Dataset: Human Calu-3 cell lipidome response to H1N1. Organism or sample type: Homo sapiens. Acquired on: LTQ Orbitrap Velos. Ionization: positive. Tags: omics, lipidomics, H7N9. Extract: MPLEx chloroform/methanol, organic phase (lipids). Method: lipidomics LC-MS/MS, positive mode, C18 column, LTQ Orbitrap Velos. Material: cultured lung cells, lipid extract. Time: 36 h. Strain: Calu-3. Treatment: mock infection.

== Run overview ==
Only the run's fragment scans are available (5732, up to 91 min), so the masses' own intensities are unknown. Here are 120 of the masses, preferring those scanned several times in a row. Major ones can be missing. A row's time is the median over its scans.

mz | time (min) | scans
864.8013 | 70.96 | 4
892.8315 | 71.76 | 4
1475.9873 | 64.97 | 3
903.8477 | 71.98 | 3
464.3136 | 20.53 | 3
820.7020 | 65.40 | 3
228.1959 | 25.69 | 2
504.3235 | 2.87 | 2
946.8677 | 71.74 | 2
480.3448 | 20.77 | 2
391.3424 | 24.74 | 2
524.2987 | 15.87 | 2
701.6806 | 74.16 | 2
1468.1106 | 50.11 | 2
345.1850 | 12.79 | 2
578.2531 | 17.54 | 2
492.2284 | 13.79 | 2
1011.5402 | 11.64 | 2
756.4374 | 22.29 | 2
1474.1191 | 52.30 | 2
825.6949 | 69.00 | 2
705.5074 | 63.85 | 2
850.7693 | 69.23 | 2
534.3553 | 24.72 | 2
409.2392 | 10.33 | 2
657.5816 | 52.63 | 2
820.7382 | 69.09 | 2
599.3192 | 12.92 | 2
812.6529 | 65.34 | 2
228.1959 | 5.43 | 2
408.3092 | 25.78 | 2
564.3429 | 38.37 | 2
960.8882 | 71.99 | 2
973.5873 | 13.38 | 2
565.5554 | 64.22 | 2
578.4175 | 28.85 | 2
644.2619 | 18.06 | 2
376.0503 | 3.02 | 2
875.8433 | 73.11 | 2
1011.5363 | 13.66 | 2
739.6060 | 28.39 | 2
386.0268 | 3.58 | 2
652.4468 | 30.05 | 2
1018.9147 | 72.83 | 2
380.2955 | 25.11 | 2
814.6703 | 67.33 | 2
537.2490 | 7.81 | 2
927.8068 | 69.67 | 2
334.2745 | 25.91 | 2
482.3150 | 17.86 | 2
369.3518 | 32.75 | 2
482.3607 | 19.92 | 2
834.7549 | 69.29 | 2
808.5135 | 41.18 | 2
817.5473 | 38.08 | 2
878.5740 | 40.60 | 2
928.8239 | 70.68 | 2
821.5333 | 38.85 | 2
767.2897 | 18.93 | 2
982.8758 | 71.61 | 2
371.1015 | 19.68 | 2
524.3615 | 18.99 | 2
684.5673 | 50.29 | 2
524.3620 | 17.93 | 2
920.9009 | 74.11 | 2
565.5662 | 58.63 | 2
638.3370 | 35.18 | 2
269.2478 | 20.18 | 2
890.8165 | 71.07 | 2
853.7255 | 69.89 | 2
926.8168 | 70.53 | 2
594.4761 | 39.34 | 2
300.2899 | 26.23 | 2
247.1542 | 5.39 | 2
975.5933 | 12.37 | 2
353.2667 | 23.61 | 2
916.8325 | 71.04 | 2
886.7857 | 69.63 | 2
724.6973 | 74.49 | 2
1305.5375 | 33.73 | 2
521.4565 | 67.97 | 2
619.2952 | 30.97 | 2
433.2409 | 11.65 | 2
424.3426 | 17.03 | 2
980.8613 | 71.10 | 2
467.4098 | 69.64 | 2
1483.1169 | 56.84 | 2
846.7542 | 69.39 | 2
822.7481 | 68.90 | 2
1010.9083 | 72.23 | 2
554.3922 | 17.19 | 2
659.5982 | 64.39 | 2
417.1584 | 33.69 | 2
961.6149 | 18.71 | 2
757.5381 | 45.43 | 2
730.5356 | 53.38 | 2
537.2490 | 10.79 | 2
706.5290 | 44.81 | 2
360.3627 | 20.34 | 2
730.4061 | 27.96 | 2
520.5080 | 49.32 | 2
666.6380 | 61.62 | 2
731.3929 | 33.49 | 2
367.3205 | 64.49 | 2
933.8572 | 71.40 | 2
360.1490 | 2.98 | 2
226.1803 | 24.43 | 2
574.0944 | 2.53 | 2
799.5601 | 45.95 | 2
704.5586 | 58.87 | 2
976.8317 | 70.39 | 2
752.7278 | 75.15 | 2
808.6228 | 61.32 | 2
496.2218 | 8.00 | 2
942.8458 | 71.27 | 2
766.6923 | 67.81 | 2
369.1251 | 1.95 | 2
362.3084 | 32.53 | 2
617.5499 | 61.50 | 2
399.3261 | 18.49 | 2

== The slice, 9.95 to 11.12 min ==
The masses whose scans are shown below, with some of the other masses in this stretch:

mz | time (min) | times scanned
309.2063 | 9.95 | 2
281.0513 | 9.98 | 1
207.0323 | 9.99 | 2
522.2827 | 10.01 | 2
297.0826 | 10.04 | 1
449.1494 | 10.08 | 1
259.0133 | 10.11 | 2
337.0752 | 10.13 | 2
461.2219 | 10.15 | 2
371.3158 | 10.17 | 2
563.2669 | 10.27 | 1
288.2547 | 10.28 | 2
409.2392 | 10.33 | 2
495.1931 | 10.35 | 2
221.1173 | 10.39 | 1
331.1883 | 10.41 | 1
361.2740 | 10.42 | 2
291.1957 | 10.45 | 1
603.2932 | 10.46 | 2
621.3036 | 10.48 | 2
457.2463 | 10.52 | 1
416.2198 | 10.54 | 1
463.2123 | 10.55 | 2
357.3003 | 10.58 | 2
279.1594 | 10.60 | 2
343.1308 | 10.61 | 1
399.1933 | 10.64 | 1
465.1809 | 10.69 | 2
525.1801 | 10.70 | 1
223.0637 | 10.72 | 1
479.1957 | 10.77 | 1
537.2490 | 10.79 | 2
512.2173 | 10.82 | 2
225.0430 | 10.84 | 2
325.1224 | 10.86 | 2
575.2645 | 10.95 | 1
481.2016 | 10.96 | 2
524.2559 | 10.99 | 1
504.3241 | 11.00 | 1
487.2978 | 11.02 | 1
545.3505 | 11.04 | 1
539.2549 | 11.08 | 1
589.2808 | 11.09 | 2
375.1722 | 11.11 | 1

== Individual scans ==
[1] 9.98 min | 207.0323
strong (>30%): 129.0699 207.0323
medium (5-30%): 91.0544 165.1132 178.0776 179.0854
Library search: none. Formula: undetermined. By mass alone: 91.0544 C7H7+. Possible markers: 91.0544 (benzyl or tropylium).

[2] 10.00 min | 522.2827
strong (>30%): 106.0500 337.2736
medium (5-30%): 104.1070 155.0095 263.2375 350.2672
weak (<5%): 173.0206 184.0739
A weak lead: LPS 18:2, C24H44NO9P, [M+H]+. The call may need more than this one scan.
Peaks: 104.1070 = C5H14NO+ | 106.0500 = C3H8NO3+ | 155.0095 = C3H8O5P+ | 184.0739 = C5H15NO4P+ | 263.2375 = C18H31O+ | 337.2736 = C21H37O3+ (C3H8NO6P lost)

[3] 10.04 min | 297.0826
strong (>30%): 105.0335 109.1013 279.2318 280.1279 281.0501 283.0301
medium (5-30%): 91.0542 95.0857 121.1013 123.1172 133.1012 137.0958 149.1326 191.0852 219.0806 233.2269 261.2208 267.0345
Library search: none. Formula: undetermined. By mass alone: 133.1012 C10H13+, 95.0857 C7H11+, 91.0542 C7H7+. Possible markers: 91.0542 (benzyl or tropylium).

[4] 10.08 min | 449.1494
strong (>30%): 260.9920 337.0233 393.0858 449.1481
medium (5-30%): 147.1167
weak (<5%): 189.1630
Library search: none. Formula candidates: C19H31O8P2+ 0.33. Precursor loses C4H8 to 393.0858. By mass alone: 147.1167 C11H15+.

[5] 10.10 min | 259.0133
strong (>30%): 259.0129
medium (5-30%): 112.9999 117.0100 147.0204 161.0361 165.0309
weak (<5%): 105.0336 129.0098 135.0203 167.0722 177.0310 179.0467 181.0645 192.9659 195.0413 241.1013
Likely calcium adduct ion: CaC5H14NO6Cl+.

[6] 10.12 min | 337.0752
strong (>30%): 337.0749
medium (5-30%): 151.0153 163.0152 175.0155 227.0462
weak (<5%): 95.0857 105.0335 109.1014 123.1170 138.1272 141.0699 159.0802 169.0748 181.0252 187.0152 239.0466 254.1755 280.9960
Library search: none. Formula: undetermined. By mass alone: 141.0699 C11H9+, 123.1170 C9H15+, 109.1014 C8H13+, 95.0857 C7H11+.

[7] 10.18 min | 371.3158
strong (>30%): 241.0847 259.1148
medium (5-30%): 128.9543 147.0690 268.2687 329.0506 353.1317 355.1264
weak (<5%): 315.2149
Composition C22H43O4+; not identified further. This scan alone may not settle the call. Much of the strong signal is not assigned to this ion.

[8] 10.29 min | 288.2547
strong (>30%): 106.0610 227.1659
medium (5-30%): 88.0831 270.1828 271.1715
Composition C16H34NO3+; not identified further. This scan alone may not settle the call.

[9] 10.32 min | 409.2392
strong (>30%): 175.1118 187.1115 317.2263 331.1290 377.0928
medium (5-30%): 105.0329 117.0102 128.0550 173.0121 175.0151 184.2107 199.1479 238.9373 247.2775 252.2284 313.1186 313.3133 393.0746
Best ion formula, uncertain: C26H33O4+. This scan alone may not settle the call.
Peaks: 105.0329 = C7H5O+ | 175.1118 = C12H15O+ | 187.1115 = C13H15O+ | 199.1479 = C15H19+ | 317.2263 = C24H29+ (C2H4O4 lost)

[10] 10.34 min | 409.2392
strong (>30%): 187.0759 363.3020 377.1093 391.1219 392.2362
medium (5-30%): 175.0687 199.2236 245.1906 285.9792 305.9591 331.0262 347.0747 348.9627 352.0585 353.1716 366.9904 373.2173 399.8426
Best ion formula, uncertain: C26H33O4+. This scan alone may not settle the call. Much of the strong signal is not assigned to this ion.

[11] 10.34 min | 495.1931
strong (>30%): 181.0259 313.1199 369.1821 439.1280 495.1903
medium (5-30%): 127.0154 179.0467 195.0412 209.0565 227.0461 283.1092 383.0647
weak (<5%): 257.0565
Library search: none. Formula candidates: C21H37O9P2+ 0.10.

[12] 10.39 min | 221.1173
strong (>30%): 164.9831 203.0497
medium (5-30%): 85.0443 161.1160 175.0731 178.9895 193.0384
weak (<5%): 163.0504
Best ion formula, uncertain: C13H17O3+. Possibly formed in the source. Much of the strong signal is not assigned to this ion.

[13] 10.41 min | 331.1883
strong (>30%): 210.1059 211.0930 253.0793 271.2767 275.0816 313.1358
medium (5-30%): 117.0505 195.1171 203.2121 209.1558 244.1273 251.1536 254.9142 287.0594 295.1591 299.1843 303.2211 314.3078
Best ion formula, uncertain: C18H28NaO4+.

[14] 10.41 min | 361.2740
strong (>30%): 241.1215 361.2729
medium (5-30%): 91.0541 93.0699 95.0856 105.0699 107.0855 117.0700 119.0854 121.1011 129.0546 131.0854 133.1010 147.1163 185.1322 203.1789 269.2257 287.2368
Composition C23H37O3+; not identified further.
Peaks: 91.0541 = C7H7+ | 93.0699 = C7H9+ | 95.0856 = C7H11+ | 105.0699 = C8H9+ | 107.0855 = C8H11+ | 117.0700 = C9H9+ | 119.0854 = C9H11+ | 121.1011 = C9H13+ | 129.0546 = C6H9O3+ | 131.0854 = C10H11+ | 133.1010 = C10H13+ | 147.1163 = C11H15+ | 185.1322 = C14H17+ (C9H20O3 lost) | 203.1789 = C15H23+ (C8H14O3 lost) | 269.2257 = C20H29+ (C3H8O3 lost) | 287.2368 = C20H31O+ (C3H6O2 lost) | 361.2729 = precursor

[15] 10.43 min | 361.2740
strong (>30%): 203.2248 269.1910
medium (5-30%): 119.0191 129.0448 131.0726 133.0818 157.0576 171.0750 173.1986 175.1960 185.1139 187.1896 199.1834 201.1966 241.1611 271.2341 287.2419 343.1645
Best ion formula, uncertain: C23H37O3+. Much of the strong signal is not assigned to this ion.

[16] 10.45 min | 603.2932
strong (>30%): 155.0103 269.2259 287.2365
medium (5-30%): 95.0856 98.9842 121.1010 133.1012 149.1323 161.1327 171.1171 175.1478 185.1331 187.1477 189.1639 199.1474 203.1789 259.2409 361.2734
Best ion formula, uncertain: C29H48O11P+.
Peaks: 95.0856 = C7H11+ | 98.9842 = H4O4P+ | 121.1010 = C9H13+ | 133.1012 = C10H13+ | 149.1323 = C11H17+ | 155.0103 = C3H8O5P+ | 161.1327 = C12H17+ | 171.1171 = C13H15+ | 175.1478 = C13H19+ | 185.1331 = C14H17+ | 187.1477 = C14H19+ | 189.1639 = C14H21+ | 199.1474 = C15H19+ | 203.1789 = C15H23+ | 259.2409 = C19H31+ | 269.2259 = C20H29+ | 287.2365 = C20H31O+ | 361.2734 = C23H37O3+

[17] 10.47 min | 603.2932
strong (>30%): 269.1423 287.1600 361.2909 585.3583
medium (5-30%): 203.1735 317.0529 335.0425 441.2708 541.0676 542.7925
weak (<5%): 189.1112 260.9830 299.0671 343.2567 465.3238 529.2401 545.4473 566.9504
Best ion formula, uncertain: C29H48O11P+. This ion alone may not settle the call.

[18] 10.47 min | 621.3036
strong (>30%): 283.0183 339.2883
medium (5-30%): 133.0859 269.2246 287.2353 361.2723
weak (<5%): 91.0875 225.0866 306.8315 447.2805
Composition C29H50O12P+; not identified further. This ion alone may not settle the call. Much of the strong signal is not assigned to this ion.

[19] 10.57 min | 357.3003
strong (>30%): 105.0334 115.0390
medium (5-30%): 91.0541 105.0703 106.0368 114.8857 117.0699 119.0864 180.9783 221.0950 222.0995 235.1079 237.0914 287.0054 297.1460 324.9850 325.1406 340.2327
Best ion formula, uncertain: C21H41O4+.
Peaks: 91.0541 = C7H7+ | 105.0334 = C7H5O+ | 105.0703 = C8H9+ | 115.0390 = C5H7O3+ | 117.0699 = C9H9+ | 119.0864 = C9H11+
Chance of each structure for C21H40O4 [M+H]+: bis(2-ethylhexyl) pentanedioate, CCCCC(CC)COC(=O)CCCC(=O)OCC(CC)CCCC (17%) | dioctyl pentanedioate, CCCCCCCCOC(=O)CCCC(=O)OCCCCCCCC (12%) | bis(6-methylheptyl) pentanedioate, CC(C)CCCCCOC(=O)CCCC(=O)OCCCCCC(C)C (3%) | CCCC(CCC)COC(=O)CCCC(=O)OCC(CCC)CCC (3%) | other (65%)

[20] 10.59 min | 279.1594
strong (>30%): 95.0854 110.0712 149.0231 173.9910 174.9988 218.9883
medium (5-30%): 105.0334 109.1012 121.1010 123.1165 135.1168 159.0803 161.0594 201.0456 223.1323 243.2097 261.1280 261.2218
Best ion formula, uncertain: C16H23O4+.

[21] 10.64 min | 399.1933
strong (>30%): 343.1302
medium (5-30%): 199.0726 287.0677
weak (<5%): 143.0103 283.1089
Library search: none. Formula candidates: C20H32O6P+ 0.54; C25H28NaO3+ 0.08. If right, neutral C20H31O6P, [M+H]+. Assuming C20H32O6P+: fragment formulas: 343.1302 C16H24O6P+, 287.0677 C12H16O6P+, 199.0726 C6H16O5P+. Precursor loses C4H8 to 343.1302.

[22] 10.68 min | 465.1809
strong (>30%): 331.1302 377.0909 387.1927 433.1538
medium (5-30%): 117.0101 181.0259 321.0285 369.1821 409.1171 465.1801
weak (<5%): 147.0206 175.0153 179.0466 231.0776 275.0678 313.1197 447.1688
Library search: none. Formula candidates: C20H35O8P2+ 0.52. If right, neutral C20H34O8P2, [M+H]+. Assuming C20H35O8P2+: assigned product ions: 433.1538 C19H31O7P2+, 409.1171 C16H27O8P2+, 377.0909 C15H23O7P2+, 369.1821 C19H30O5P+, 321.0285 C11H15O7P2+, 313.1197 C15H22O5P+, 181.0259 C5H10O5P+, 175.0153 C6H8O4P+. Precursor loses CH4O to 433.1538.

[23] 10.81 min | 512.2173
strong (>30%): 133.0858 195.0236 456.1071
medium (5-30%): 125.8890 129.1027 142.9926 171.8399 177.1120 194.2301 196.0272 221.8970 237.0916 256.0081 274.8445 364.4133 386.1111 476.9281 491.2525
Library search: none. Formula: undetermined. By mass alone: 133.0858 C6H13O3+, 129.1027 C6H13N2O+. Possible markers: 133.0858 (polyethylene glycol unit).

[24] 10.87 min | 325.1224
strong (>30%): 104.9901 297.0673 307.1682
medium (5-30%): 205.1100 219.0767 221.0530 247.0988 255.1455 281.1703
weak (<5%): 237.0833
Composition C23H17O2+; not identified further. This scan alone may not settle the call. Much of the strong signal is not assigned to this ion.

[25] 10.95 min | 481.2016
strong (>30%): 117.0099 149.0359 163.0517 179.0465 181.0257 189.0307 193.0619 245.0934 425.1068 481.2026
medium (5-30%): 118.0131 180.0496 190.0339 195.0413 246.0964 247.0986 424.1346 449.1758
Likely calcium adduct ion: CaC17H37N4O7S+.

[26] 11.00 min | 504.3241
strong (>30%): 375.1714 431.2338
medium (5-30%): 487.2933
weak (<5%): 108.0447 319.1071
Tentatively CC(C)(C)c1cc2c(c(C(C)(C)C)c1)OP(=O)(O)Oc1c(cc(C(C)(C)C)cc1C(C)(C)C)C2 (C29H43O4P, [M+NH4]+). This scan alone may not settle the call.
Peaks: 375.1714 = C21H28O4P+ (C8H19N lost) | 431.2338 = C25H36O4P+ (C4H11N lost)
Chance of each structure for C29H43O4P [M+NH4]+: CC(C)(C)c1cc2c(c(C(C)(C)C)c1)OP(=O)(O)Oc1c(cc(C(C)(C)C)cc1C(C)(C)C)C2 (57%) | other (43%)

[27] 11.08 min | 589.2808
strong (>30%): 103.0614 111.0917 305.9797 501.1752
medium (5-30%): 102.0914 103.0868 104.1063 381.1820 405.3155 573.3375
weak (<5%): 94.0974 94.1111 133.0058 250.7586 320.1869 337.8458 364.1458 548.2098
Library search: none. Formula: undetermined. By mass alone: 111.0917 C6H11N2+, 104.1063 C5H14NO+, 103.0868 C4H11N2O+, 102.0914 C5H12NO+.

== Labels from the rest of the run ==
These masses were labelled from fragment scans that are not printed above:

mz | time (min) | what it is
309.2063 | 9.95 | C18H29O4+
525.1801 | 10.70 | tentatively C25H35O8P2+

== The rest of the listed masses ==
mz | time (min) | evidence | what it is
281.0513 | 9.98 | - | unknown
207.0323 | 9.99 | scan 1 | unknown
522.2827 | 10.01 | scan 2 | tentatively LPS 18:2, C24H44NO9P [M+H]+
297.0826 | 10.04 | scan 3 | unknown
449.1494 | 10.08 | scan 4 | unknown
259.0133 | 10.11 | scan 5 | probably a calcium adduct ion
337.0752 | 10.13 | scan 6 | unknown
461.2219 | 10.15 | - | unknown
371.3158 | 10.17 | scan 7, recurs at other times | probably C22H43O4+ (the spectrum may be mixed) (perhaps background, or a peak's tail)
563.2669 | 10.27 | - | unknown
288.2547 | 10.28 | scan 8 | probably C16H34NO3+
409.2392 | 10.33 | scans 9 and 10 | tentatively C26H33O4+
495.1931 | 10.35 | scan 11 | unknown
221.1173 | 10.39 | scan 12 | tentatively C13H17O3+ (the spectrum may be mixed)
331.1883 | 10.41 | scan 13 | tentatively C18H28NaO4+
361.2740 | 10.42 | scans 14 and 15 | C23H37O3+
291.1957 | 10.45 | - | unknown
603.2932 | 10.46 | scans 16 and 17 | tentatively C29H48O11P+
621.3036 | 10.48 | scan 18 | probably C29H50O12P+ (the spectrum may be mixed)
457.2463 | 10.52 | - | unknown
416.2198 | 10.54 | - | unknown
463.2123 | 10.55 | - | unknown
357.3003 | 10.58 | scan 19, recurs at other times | tentatively C21H41O4+ (perhaps background, or a peak's tail)
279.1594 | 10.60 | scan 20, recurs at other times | tentatively C16H23O4+ (perhaps background, or a peak's tail)
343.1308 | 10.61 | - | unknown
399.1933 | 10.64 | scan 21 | unknown
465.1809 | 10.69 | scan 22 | unknown
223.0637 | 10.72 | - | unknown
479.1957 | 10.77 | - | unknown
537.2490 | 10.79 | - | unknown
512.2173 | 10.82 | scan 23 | unknown
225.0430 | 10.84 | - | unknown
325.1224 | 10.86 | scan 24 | probably C23H17O2+ (the spectrum may be mixed)
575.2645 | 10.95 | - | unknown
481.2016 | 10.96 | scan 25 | probably a calcium adduct ion
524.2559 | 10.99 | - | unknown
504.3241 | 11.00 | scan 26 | tentatively CC(C)(C)c1cc2c(c(C(C)(C)C)c1)OP(=O)(O)Oc1c(cc(C(C)(C)C)cc1C(C)(C)C)C2, C29H43O4P [M+NH4]+, usually a lab contaminant
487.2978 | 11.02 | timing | probably [M+H]+ of the molecule that gives 504.3241 (C29H43O4P), usually a lab contaminant
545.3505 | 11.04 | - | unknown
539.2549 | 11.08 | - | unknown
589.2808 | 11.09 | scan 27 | unknown
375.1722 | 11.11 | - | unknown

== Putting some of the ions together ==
- At 11.00 min, 2 masses probably come from one molecule, tentatively CC(C)(C)c1cc2c(c(C(C)(C)C)c1)OP(=O)(O)Oc1c(cc(C(C)(C)C)cc1C(C)(C)C)C2 (C29H43O4P), usually a lab contaminant: 504.3241 [M+NH4]+ and 487.2978 [M+H]+.